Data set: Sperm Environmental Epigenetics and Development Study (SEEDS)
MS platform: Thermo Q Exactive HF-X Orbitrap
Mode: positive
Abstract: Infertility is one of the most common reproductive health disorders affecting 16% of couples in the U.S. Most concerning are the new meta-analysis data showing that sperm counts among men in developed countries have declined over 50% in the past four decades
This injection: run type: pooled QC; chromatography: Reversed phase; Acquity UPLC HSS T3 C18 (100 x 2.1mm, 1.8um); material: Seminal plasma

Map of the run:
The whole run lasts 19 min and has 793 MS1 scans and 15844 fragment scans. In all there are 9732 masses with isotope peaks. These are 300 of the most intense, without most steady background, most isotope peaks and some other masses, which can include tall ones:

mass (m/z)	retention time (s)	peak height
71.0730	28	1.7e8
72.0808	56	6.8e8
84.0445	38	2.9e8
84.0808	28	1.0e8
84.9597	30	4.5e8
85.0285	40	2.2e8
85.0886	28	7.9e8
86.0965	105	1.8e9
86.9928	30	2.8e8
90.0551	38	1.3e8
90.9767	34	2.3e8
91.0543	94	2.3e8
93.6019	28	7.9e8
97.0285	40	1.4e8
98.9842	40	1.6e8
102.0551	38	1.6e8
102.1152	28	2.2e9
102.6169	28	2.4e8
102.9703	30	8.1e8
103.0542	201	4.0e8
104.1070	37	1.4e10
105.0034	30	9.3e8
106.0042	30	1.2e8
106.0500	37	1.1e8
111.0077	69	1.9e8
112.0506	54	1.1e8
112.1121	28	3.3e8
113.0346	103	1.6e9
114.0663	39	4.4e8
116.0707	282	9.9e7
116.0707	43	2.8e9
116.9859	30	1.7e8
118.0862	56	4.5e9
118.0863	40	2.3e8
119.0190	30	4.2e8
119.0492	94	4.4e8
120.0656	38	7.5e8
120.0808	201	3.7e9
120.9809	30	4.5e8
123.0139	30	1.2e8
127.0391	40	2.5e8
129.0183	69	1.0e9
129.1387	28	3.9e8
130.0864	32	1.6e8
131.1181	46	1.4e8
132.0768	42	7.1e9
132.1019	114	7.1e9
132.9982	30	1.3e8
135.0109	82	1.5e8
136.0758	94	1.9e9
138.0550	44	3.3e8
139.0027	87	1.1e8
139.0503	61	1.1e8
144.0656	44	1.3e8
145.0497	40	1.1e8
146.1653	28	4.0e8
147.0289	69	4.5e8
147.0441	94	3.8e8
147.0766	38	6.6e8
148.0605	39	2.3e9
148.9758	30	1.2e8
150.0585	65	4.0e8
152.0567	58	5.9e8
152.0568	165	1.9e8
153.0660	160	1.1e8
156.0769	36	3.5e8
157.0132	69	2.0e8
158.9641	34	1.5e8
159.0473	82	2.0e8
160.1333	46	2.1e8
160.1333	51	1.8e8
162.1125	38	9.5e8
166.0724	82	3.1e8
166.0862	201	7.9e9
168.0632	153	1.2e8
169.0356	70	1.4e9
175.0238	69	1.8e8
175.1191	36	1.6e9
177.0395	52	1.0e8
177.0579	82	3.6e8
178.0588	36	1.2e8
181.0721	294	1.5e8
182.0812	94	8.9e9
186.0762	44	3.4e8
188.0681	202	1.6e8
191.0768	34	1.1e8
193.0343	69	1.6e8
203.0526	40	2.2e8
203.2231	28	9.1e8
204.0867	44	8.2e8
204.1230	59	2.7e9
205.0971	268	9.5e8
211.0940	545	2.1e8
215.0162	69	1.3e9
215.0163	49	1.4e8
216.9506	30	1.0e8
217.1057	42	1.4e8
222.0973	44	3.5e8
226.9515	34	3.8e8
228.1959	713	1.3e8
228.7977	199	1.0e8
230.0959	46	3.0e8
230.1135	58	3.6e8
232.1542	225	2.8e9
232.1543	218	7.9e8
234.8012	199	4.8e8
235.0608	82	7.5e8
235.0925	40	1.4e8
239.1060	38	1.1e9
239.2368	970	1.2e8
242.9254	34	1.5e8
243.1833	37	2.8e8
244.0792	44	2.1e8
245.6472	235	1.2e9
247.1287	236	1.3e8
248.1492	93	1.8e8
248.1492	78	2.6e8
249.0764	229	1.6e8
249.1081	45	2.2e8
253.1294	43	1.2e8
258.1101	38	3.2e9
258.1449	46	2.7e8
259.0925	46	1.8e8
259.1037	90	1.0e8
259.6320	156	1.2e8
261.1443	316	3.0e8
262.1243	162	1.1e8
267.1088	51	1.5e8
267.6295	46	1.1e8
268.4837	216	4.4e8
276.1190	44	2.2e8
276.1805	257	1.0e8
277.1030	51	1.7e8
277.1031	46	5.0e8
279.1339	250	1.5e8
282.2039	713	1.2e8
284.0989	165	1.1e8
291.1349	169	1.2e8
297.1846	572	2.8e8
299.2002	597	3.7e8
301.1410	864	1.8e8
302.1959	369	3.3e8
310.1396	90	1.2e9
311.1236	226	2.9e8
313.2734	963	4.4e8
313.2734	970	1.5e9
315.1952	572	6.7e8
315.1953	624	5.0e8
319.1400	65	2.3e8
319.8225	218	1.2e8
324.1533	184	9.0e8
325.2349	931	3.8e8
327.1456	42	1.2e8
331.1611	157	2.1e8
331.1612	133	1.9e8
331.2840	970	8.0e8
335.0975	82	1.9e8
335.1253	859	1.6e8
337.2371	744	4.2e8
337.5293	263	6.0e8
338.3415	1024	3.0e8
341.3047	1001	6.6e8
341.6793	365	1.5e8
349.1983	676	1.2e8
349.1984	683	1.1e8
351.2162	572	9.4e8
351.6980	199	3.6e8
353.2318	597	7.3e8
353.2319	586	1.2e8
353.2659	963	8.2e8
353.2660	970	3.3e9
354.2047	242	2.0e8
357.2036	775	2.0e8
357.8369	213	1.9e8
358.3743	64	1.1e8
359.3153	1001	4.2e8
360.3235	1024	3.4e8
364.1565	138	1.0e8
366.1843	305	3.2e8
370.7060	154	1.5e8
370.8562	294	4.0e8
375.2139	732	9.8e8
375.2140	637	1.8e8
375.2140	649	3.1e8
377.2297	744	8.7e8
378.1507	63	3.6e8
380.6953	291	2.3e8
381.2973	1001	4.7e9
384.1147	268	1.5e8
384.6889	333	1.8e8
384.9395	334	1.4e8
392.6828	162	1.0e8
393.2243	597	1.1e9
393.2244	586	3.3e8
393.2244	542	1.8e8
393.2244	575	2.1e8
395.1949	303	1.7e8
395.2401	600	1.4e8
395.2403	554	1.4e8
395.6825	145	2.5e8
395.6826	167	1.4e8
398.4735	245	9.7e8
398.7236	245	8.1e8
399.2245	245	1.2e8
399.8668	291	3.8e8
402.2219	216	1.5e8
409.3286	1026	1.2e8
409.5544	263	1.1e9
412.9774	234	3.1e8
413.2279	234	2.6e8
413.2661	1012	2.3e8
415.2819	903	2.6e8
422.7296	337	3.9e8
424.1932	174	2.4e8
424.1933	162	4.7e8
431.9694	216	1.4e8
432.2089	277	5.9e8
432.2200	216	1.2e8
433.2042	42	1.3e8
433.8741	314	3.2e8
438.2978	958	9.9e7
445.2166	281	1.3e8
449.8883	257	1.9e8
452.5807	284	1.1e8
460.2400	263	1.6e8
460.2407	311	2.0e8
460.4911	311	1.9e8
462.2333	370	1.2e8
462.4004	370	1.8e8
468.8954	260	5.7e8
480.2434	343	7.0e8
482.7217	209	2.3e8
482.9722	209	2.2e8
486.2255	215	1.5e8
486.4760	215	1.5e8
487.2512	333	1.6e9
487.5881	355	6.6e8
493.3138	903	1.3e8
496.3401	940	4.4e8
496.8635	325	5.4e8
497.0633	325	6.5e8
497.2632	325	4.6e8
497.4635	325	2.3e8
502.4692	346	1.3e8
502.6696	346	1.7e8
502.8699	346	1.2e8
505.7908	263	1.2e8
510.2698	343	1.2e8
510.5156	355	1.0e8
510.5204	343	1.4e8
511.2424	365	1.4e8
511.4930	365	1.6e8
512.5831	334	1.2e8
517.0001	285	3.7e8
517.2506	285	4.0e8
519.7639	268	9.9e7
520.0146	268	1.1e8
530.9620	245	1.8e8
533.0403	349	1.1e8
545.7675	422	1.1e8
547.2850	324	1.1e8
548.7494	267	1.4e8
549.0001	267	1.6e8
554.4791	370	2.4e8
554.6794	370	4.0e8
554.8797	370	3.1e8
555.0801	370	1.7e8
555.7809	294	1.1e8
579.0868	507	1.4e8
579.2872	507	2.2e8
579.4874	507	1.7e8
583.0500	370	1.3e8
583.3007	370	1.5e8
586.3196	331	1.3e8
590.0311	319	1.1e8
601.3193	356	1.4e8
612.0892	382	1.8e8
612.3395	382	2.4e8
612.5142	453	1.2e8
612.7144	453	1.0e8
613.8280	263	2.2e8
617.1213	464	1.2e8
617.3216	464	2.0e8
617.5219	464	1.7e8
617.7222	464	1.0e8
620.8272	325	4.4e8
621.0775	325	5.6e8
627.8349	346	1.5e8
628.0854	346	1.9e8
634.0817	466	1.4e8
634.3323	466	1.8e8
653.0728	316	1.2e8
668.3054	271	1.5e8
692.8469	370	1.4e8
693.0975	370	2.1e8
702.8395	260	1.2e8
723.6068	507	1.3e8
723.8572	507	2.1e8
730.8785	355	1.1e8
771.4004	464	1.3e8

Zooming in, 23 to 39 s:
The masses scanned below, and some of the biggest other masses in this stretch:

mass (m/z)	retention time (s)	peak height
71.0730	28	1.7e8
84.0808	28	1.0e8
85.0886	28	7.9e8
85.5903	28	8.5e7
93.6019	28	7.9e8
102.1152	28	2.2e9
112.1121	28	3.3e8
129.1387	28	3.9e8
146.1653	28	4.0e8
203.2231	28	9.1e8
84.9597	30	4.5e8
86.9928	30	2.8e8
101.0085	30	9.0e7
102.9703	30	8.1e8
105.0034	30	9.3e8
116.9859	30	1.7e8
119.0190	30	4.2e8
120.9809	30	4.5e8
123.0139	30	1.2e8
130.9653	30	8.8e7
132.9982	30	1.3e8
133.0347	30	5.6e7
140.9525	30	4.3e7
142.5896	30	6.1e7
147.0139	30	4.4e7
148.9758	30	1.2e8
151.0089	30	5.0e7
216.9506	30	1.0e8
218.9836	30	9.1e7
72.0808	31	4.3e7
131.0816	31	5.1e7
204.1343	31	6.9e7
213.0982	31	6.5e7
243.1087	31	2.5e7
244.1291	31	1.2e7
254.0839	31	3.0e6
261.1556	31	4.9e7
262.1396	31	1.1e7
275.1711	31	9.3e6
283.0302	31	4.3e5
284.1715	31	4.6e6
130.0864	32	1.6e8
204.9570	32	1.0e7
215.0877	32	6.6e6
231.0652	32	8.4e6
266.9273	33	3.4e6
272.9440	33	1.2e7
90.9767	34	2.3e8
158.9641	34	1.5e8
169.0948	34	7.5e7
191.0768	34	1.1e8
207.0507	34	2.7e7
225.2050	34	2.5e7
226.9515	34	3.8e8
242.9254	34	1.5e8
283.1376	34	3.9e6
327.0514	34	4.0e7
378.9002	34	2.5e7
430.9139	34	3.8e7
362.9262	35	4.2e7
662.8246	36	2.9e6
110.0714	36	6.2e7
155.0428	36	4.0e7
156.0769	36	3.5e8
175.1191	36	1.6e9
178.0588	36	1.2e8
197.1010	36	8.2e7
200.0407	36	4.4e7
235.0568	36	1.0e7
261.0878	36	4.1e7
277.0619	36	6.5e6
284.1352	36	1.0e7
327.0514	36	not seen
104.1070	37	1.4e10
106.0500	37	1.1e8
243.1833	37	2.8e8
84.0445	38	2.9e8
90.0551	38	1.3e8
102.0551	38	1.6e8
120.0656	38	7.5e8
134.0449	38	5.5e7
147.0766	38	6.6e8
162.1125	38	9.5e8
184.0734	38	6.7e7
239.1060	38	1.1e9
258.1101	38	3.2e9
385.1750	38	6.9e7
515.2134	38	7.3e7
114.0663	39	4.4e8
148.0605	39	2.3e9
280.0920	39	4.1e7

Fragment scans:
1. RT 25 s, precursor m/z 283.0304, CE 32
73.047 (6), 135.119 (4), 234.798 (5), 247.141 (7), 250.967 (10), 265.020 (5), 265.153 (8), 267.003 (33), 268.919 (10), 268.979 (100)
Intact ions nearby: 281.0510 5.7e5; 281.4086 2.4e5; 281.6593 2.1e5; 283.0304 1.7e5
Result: Reads as inorganic or metal-containing ion. Confidence 0.80.

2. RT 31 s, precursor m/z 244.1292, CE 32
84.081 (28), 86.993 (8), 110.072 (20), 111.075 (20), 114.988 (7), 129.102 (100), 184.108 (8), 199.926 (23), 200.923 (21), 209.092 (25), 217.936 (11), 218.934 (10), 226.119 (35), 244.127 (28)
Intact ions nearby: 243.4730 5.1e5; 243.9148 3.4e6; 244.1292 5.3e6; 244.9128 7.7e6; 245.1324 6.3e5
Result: Tentatively Alpha-Aspartyl-lysine, NCCCCC(NC(=O)C(N)CC(=O)O)C(=O)O or a related isomer (C10H19N3O5, [M+H-H2O]+). Confidence 0.52. Class: Carboxylic acids and derivatives.
Peaks: 84.081 C5H10N+; 110.072 C5H8N3+; 129.102 C6H13N2O+; 184.108 C8H14N3O2+; 209.092 C10H13N2O3+; 226.119 C10H16N3O3+; 244.127 C10H18N3O4+ precursor

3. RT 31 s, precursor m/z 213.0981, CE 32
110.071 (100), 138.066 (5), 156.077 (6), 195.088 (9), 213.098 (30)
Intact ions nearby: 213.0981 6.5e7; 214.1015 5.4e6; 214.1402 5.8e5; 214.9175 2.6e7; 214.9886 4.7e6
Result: Likely Gly-his, NCC(=O)NC(Cc1cnc[nH]1)C(=O)O or a close isomer (C8H12N4O3, [M+H]+). Confidence 0.74. Class: Carboxylic acids and derivatives.
Peaks: 110.071 C5H8N3+; 138.066 C6H8N3O+; 156.077 C6H10N3O2+; 195.088 C8H11N4O2+; 213.098 C8H13N4O3+ precursor

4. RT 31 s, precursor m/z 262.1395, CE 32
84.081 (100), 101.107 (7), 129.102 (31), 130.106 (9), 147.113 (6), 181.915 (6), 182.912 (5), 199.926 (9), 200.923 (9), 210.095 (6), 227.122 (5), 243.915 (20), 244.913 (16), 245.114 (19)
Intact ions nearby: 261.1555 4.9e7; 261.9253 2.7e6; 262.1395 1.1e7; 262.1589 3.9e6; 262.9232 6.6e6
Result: Candidate ion formulas, none certain: C10H20N3O5+ 0.83. The first would be C10H19N3O5 as [M+H]+. If C10H20N3O5+: fragments: 245.114 C10H17N2O5+, 147.113 C6H15N2O2+, 129.102 C6H13N2O+, 101.107 C5H13N2+, 84.081 C5H10N+. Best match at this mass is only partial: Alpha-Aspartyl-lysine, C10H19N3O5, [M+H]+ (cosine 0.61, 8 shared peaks).

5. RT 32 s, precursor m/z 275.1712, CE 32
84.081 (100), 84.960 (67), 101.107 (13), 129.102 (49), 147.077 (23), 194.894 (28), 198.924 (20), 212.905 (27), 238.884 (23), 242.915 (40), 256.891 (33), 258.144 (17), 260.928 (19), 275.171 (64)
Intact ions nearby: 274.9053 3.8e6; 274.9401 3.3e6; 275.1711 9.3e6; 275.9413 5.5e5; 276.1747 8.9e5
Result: Ion C11H23N4O4+, likely [M+H]+ of C11H22N4O4; structure open.

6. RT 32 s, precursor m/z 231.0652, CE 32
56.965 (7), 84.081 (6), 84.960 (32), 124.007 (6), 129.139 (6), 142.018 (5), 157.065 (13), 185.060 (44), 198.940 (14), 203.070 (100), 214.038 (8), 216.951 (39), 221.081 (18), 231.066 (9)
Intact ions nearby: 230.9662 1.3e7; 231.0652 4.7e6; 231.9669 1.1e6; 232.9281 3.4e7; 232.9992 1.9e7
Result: Best ion formula, uncertain: C13H11O4+. The call may need more than this one scan. Confidence 0.84. The spectrum may be mixed.
Peaks: 157.065 C11H9O+; 185.060 C12H9O2+; 203.070 C12H11O3+; 231.066 C13H11O4+ precursor

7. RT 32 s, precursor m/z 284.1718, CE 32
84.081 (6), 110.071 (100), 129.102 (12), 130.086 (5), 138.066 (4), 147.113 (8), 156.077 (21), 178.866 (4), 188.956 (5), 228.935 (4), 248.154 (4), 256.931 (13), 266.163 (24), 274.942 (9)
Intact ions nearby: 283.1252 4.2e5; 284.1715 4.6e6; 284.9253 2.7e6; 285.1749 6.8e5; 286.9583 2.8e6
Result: Tentatively Histidinyl-Lysine, NCCCCC(NC(=O)C(N)Cc1c[nH]cn1)C(=O)O or a related isomer (C12H21N5O3, [M+H]+). Confidence 0.52. Class: Carboxylic acids and derivatives.
Peaks: 84.081 C5H10N+; 110.071 C5H8N3+; 129.102 C6H13N2O+; 130.086 C6H12NO2+; 138.066 C6H8N3O+; 147.113 C6H15N2O2+; 156.077 C6H10N3O2+

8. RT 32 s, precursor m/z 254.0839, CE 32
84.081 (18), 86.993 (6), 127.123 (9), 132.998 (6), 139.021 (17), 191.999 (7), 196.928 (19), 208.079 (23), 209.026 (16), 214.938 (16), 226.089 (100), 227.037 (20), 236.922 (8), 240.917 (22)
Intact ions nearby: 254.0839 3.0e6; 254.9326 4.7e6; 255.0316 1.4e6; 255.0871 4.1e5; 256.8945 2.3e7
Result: Losses from the precursor: CO to 226.089, C2H7N to 209.026, CH2O2 to 208.079. Low-mass fragments fit 84.081 C5H10N+. Possible markers: 84.081 (lysine or pipecolate immonium). Candidate ion formulas, none certain: C12H16NO3S+ 0.23.

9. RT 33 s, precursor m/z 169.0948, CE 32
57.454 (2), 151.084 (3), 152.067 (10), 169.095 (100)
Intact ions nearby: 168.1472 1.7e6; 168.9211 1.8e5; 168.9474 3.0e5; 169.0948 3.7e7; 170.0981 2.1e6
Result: The ion is C6H14N2NaO2+. A better scan would help confirm this.

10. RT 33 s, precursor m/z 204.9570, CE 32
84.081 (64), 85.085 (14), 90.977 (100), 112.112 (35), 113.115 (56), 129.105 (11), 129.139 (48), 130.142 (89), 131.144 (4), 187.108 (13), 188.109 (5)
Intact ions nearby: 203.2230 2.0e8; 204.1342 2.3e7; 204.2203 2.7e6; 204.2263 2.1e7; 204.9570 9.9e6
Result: No annotation. The spectrum may be mixed.

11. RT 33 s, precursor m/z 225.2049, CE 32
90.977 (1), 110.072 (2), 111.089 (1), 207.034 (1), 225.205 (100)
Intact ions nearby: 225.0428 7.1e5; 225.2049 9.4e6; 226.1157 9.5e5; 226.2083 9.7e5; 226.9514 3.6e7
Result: Reads as siloxane background ion. A better scan would help confirm this. Confidence 0.93.

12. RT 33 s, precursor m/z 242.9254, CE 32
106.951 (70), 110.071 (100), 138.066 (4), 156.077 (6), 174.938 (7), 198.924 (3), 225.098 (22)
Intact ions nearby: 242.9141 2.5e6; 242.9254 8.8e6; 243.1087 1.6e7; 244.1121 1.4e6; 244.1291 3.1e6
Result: Likely salt cluster ion: C3H3O6Na3K+. Confidence 0.97. The spectrum may be mixed.

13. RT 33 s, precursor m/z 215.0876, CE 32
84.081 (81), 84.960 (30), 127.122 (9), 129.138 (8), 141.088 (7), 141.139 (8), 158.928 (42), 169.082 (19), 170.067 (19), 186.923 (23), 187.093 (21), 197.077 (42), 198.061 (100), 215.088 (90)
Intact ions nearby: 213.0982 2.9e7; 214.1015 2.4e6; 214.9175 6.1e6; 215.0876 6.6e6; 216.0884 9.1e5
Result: Losses from the precursor: NH3 to 198.061, H2O to 197.077. The spectrum may be mixed.

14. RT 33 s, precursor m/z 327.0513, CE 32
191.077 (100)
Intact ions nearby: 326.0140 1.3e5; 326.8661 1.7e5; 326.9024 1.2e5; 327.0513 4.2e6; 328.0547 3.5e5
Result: Reads as inorganic or metal-containing ion. A better scan would help confirm this. Confidence 0.78.

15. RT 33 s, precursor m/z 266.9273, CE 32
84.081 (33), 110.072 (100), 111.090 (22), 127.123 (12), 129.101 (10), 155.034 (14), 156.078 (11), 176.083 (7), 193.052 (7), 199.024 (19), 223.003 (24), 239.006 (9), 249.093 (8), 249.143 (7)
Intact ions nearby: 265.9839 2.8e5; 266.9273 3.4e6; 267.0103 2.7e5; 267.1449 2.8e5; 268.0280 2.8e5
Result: Unassigned.

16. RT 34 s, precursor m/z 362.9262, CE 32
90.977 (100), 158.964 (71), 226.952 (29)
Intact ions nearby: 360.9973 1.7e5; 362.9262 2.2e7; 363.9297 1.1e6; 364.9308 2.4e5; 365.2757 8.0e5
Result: Reads as salt cluster ion. Confidence 0.80.

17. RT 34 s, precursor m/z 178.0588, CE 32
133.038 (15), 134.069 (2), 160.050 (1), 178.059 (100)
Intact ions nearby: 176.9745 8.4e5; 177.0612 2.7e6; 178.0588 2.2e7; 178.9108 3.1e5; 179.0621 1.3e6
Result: Ion C6H9N3NaO2+, likely [M+Na]+ of C6H9N3O2; structure open. Confidence 0.87.
Peaks: 133.038 C5H6N2NaO+; 134.069 C5H9N3Na+; 178.059 C6H9N3NaO2+ precursor
Candidates for C6H9N3O2 [M+Na]+, with the chance of each: histidine, NC(Cc1c[nH]cn1)C(=O)O (0.16); 3-(1-Pyrazolyl)-alanine, NC(Cn1cccn1)C(=O)O (0.05); none of these (0.79)

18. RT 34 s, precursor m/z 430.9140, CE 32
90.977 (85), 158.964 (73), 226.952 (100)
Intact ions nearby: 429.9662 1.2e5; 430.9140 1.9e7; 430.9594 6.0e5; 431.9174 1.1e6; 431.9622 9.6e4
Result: Reads as salt cluster ion. Confidence 0.80.

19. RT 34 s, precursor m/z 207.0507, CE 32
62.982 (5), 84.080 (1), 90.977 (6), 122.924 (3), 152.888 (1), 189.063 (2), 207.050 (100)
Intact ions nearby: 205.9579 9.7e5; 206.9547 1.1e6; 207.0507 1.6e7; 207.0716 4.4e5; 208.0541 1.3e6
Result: The ion is C6H13KN2NaO2+. This ion alone may not settle the call.

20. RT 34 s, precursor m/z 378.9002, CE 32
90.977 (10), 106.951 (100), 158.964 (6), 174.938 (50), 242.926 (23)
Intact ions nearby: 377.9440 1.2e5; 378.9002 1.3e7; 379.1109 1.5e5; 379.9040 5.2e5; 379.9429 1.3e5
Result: Reads as inorganic or metal-containing ion. Confidence 0.80.

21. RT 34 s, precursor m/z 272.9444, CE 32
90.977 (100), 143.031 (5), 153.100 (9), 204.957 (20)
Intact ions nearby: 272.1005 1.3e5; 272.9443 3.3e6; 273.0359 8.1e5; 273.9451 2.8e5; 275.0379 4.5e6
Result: Reads as inorganic or metal-containing ion. A better scan would help confirm this. Confidence 0.78.

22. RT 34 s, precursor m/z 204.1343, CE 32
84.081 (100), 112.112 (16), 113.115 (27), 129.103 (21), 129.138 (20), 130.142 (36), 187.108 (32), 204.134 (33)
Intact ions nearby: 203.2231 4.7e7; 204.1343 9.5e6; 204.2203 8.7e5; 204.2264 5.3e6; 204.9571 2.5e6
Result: Tentatively lysylglycine, NCCCCC(N)C(=O)NCC(=O)O or a related isomer (C8H17N3O3, [M+H]+). Confidence 0.64. Class: Carboxylic acids and derivatives.
Peaks: 84.081 C5H10N+; 112.112 C7H14N+; 129.103 C6H13N2O+; 129.138 C7H17N2+; 187.108 C8H15N2O3+; 204.134 C8H18N3O3+ precursor

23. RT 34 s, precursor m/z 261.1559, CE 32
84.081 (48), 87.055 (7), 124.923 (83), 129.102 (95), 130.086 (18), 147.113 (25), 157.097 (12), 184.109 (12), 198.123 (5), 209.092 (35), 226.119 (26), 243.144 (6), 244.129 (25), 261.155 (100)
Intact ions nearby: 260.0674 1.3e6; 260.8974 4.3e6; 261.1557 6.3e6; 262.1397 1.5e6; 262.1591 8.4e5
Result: Tentatively Asparaginyl-Lysine, NCCCCC(NC(=O)C(N)CC(N)=O)C(=O)O or a related isomer (C10H20N4O4, [M+H]+). Confidence 0.60. Class: Carboxylic acids and derivatives.
Peaks: 84.081 C5H10N+; 87.055 C3H7N2O+; 129.102 C6H13N2O+; 130.086 C6H12NO2+; 147.113 C6H15N2O2+; 157.097 C7H13N2O2+; 184.109 C8H14N3O2+; 226.119 C10H16N3O3+; 244.129 C10H18N3O4+; 261.155 C10H21N4O4+ precursor

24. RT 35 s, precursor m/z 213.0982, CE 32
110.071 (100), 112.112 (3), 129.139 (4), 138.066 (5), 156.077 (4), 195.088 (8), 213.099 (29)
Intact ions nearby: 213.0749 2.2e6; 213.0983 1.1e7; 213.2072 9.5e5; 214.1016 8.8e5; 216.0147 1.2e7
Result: Tentatively Histidylglycine, NC(Cc1c[nH]cn1)C(=O)NCC(=O)O or a related isomer (C8H12N4O3, [M+H]+). Confidence 0.67.
Peaks: 110.071 C5H8N3+; 138.066 C6H8N3O+; 156.077 C6H10N3O2+; 195.088 C8H11N4O2+; 213.099 C8H13N4O3+ precursor

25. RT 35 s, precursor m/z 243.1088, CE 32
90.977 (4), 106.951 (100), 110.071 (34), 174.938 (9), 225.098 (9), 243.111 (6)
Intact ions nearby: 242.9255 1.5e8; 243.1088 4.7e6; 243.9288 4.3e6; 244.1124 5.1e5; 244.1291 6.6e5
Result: The ion is C9H15N4O4+. Much of the strong signal is not assigned to this ion. The spectrum may be mixed.

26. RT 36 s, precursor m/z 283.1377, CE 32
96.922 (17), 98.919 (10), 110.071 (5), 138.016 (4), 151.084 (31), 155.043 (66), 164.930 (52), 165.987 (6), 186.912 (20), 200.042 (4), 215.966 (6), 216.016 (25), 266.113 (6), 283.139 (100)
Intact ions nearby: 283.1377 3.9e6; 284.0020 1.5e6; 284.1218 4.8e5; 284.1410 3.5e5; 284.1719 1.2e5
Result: The ion is C10H20N4NaO4+. This ion alone may not settle the call.

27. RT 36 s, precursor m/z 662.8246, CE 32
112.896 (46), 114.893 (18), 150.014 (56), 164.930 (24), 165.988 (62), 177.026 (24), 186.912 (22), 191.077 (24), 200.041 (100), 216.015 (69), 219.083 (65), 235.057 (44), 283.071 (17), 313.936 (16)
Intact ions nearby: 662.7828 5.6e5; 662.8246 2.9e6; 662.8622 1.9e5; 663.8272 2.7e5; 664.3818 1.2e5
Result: Reads as inorganic or metal-containing ion. A better scan would help confirm this. Confidence 0.78.

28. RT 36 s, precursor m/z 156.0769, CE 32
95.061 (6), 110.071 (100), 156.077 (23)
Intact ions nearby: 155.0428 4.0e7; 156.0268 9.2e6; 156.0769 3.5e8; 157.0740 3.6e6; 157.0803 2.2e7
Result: Appears at about the same time as scan 17, and the two masses fit one molecule, C6H9N3O2, as [M+Na]+ there and [M+H]+ here. C6H9N3O2, seen as [M+H]+; assigned to histidine, NC(Cc1c[nH]cn1)C(=O)O. Confidence 0.91.
Peaks: 95.061 C5H7N2+; 110.071 C5H8N3+ histidine immonium; 156.077 C6H10N3O2+ precursor
Candidates for C6H9N3O2 [M+H]+, with the chance of each: histidine, NC(Cc1c[nH]cn1)C(=O)O (0.91); none of these (0.09)

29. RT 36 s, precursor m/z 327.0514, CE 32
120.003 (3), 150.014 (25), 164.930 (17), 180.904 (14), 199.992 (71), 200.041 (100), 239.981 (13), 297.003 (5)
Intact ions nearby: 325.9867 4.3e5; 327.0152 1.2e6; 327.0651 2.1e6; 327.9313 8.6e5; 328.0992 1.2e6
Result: Reads as inorganic or metal-containing ion. A better scan would help confirm this. Confidence 0.78.

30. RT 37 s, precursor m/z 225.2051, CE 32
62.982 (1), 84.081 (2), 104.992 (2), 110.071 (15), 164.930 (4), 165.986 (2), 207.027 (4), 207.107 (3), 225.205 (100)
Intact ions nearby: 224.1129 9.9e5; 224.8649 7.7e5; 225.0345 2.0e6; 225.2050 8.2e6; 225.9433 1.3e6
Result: The ion is C10H26N4Na+. This ion alone may not settle the call.

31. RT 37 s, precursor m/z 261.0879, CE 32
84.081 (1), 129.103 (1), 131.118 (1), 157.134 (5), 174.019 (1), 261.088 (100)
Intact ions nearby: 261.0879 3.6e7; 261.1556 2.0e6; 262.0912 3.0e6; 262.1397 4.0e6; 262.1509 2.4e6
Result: C8H18N2O4S, seen as [M+Na]+; assigned to 4-(2-Hydroxyethyl)-1-piperazineethanesulfonic acid, O=S(=O)(O)CCN1CCN(CCO)CC1. Confidence 0.95. Class: Diazinanes.
Peaks: 84.081 C5H10N+; 129.103 C6H13N2O+ (*N1CCN(CCO)CC1); 131.118 C6H15N2O+ (*N1CCN(CCO)CC1); 157.134 C8H17N2O+ (*CCN1CCN(CCO)CC1); 174.019 C4H9NNaO3S+; 261.088 C8H18N2NaO4S+ precursor
Candidates for C8H18N2O4S [M+Na]+, with the chance of each: 4-(2-Hydroxyethyl)-1-piperazineethanesulfonic acid, O=S(=O)(O)CCN1CCN(CCO)CC1 (0.95); none of these (0.05)

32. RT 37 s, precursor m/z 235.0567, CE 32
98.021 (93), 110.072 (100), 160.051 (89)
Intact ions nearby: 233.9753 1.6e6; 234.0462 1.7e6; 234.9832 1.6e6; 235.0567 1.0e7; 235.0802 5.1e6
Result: The ion is C6H13KN4NaO2+. This ion alone may not settle the call. Confidence 0.98.
Peaks: 98.021 C2H5NNaO2+; 110.072 C5H8N3+

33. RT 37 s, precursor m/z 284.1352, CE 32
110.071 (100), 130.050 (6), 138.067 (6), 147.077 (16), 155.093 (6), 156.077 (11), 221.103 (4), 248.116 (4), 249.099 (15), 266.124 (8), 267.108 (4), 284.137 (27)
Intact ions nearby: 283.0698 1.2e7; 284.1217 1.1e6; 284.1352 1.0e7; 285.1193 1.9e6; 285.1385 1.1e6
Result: Ion C11H18N5O4+, likely [M+H]+ of C11H17N5O4; structure open. Confidence 0.97. Class: Carboxylic acids and derivatives.
Peaks: 110.071 C5H8N3+; 130.050 C5H8NO3+; 138.067 C6H8N3O+; 147.077 C5H11N2O3+; 155.093 C6H11N4O+; 156.077 C6H10N3O2+; 221.103 C10H13N4O2+; 249.099 C11H13N4O3+; 266.124 C11H16N5O3+; 267.108 C11H15N4O4+; 284.137 C11H18N5O4+ precursor
Candidates for C11H17N5O4 [M+H]+, with the chance of each: Histidylglutamine, NC(=O)CCC(NC(=O)C(N)Cc1c[nH]cn1)C(=O)O (0.45); none of these (0.55)

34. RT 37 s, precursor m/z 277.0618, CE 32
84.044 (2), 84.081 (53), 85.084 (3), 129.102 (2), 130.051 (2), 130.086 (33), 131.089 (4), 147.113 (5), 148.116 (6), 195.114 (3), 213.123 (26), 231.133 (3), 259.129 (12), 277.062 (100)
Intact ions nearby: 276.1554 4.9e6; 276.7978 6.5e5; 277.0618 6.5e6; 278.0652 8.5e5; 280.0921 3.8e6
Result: Comes out with scan 31, and the two masses fit one molecule, C8H18N2O4S, as [M+Na]+ there and [M+K]+ here. C8H18N2O4S, seen as [M+K]+; assigned to 4-(2-Hydroxyethyl)-1-piperazineethanesulfonic acid, O=S(=O)(O)CCN1CCN(CCO)CC1. Confidence 0.91. Class: Diazinanes. This ion alone may not settle the call.
Peaks: 84.081 C5H10N+; 130.086 C6H12NO2+; 147.113 C6H15N2O2+; 148.116 C7H18NS+; 277.062 C8H18KN2O4S+ precursor

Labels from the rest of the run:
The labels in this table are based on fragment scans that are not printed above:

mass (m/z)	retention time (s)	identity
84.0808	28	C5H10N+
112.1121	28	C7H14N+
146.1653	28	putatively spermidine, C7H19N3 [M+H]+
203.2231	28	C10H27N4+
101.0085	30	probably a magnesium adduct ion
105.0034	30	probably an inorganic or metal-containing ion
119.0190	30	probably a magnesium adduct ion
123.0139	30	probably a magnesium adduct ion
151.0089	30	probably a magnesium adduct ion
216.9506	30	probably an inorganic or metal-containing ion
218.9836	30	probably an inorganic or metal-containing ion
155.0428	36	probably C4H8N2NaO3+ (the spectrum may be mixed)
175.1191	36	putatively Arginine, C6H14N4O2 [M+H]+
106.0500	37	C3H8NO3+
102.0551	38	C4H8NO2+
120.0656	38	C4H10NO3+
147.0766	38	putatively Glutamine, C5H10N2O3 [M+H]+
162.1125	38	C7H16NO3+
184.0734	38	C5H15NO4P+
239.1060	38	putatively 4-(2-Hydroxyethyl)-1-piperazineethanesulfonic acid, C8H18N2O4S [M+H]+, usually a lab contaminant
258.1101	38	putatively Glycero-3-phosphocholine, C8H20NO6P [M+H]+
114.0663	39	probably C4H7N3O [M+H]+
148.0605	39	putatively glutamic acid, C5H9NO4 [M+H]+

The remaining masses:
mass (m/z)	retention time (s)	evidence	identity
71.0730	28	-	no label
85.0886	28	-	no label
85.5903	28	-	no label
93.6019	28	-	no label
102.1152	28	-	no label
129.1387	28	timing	probably [M+H-NH3]+ of the molecule that gives 146.1653 (putatively spermidine)
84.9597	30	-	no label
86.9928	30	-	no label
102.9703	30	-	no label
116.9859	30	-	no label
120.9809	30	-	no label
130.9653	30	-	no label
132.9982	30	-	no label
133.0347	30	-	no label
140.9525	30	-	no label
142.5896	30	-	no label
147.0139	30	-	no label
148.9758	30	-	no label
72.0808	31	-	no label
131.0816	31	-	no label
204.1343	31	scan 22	tentatively lysylglycine or an isomer, C8H17N3O3 [M+H]+
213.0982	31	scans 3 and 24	likely Gly-his or an isomer, C8H12N4O3 [M+H]+
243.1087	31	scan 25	probably C9H15N4O4+ (the spectrum may be mixed)
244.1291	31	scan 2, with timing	tentatively Alpha-Aspartyl-lysine or an isomer, C10H19N3O5 [M+H-H2O]+, though it may just be [M+H-NH3]+ of the molecule that gives 261.1556 (tentatively Asparaginyl-Lysine or an isomer)
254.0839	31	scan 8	no label
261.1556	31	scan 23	tentatively Asparaginyl-Lysine or an isomer, C10H20N4O4 [M+H]+
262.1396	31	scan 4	no label
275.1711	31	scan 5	probably C11H22N4O4 [M+H]+
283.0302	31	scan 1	probably an inorganic or metal-containing ion
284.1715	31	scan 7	tentatively Histidinyl-Lysine or an isomer, C12H21N5O3 [M+H]+
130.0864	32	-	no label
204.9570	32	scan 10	no label
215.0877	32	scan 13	no label
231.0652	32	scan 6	tentatively C13H11O4+ (the spectrum may be mixed)
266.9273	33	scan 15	no label
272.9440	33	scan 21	probably an inorganic or metal-containing ion
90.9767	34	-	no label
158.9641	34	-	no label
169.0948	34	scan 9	probably C6H14N2NaO2+
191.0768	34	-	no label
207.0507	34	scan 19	probably C6H13KN2NaO2+
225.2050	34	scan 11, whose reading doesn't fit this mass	no label
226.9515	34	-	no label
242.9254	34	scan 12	probably a salt cluster ion
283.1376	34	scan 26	probably C10H20N4NaO4+
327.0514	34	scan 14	probably an inorganic or metal-containing ion
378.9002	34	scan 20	probably an inorganic or metal-containing ion
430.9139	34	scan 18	probably a salt cluster ion
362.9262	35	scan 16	probably a salt cluster ion
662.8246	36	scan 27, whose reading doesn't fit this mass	no label
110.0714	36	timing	probably an in-source fragment of the molecule that gives 156.0769 (histidine)
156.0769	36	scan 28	histidine, C6H9N3O2 [M+H]+
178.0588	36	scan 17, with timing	probably [M+Na]+ of the molecule that gives 156.0769 (histidine)
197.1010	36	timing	probably [M+Na]+ of the molecule that gives 175.1191 (putatively Arginine)
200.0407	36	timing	probably [M+2Na-H]+ of the molecule that gives 156.0769 (histidine)
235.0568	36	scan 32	probably C6H13KN4NaO2+
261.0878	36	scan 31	4-(2-Hydroxyethyl)-1-piperazineethanesulfonic acid, C8H18N2O4S [M+Na]+, usually a lab contaminant
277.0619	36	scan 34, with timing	probably [M+K]+ of the molecule that gives 261.0878 (C8H18N2O4S), usually a lab contaminant
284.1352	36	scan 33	probably C11H17N5O4 [M+H]+
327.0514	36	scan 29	probably an inorganic or metal-containing ion (not in the survey scan, so doubtful)
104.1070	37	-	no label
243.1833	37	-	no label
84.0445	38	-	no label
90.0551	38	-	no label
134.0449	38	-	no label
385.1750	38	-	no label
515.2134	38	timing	probably [2M+H]+ of the molecule that gives 258.1101 (putatively Glycero-3-phosphocholine)
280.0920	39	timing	probably [M+Na]+ of the molecule that gives 258.1101 (putatively Glycero-3-phosphocholine)

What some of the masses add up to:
- At 28 s, 2 masses probably come from one molecule, putatively spermidine (C7H19N3): 146.1653 [M+H]+ and 129.1387 [M+H-NH3]+.
- At 36 s, 4 masses probably come from one molecule, histidine (C6H9N3O2): 156.0769 [M+H]+, 178.0588 [M+Na]+, 200.0407 [M+2Na-H]+ and 110.0714 fragment.
- At 36 s, 2 masses probably come from one molecule, 4-(2-Hydroxyethyl)-1-piperazineethanesulfonic acid (C8H18N2O4S), usually a lab contaminant: 261.0878 [M+Na]+ and 277.0619 [M+K]+.
- At 36 s, 2 masses probably come from one molecule, putatively Arginine (C6H14N4O2): 175.1191 [M+H]+ and 197.1010 [M+Na]+.
- At 38 s, 3 masses probably come from one molecule, putatively Glycero-3-phosphocholine (C8H20NO6P): 258.1101 [M+H]+, 280.0920 [M+Na]+ and 515.2134 [2M+H]+.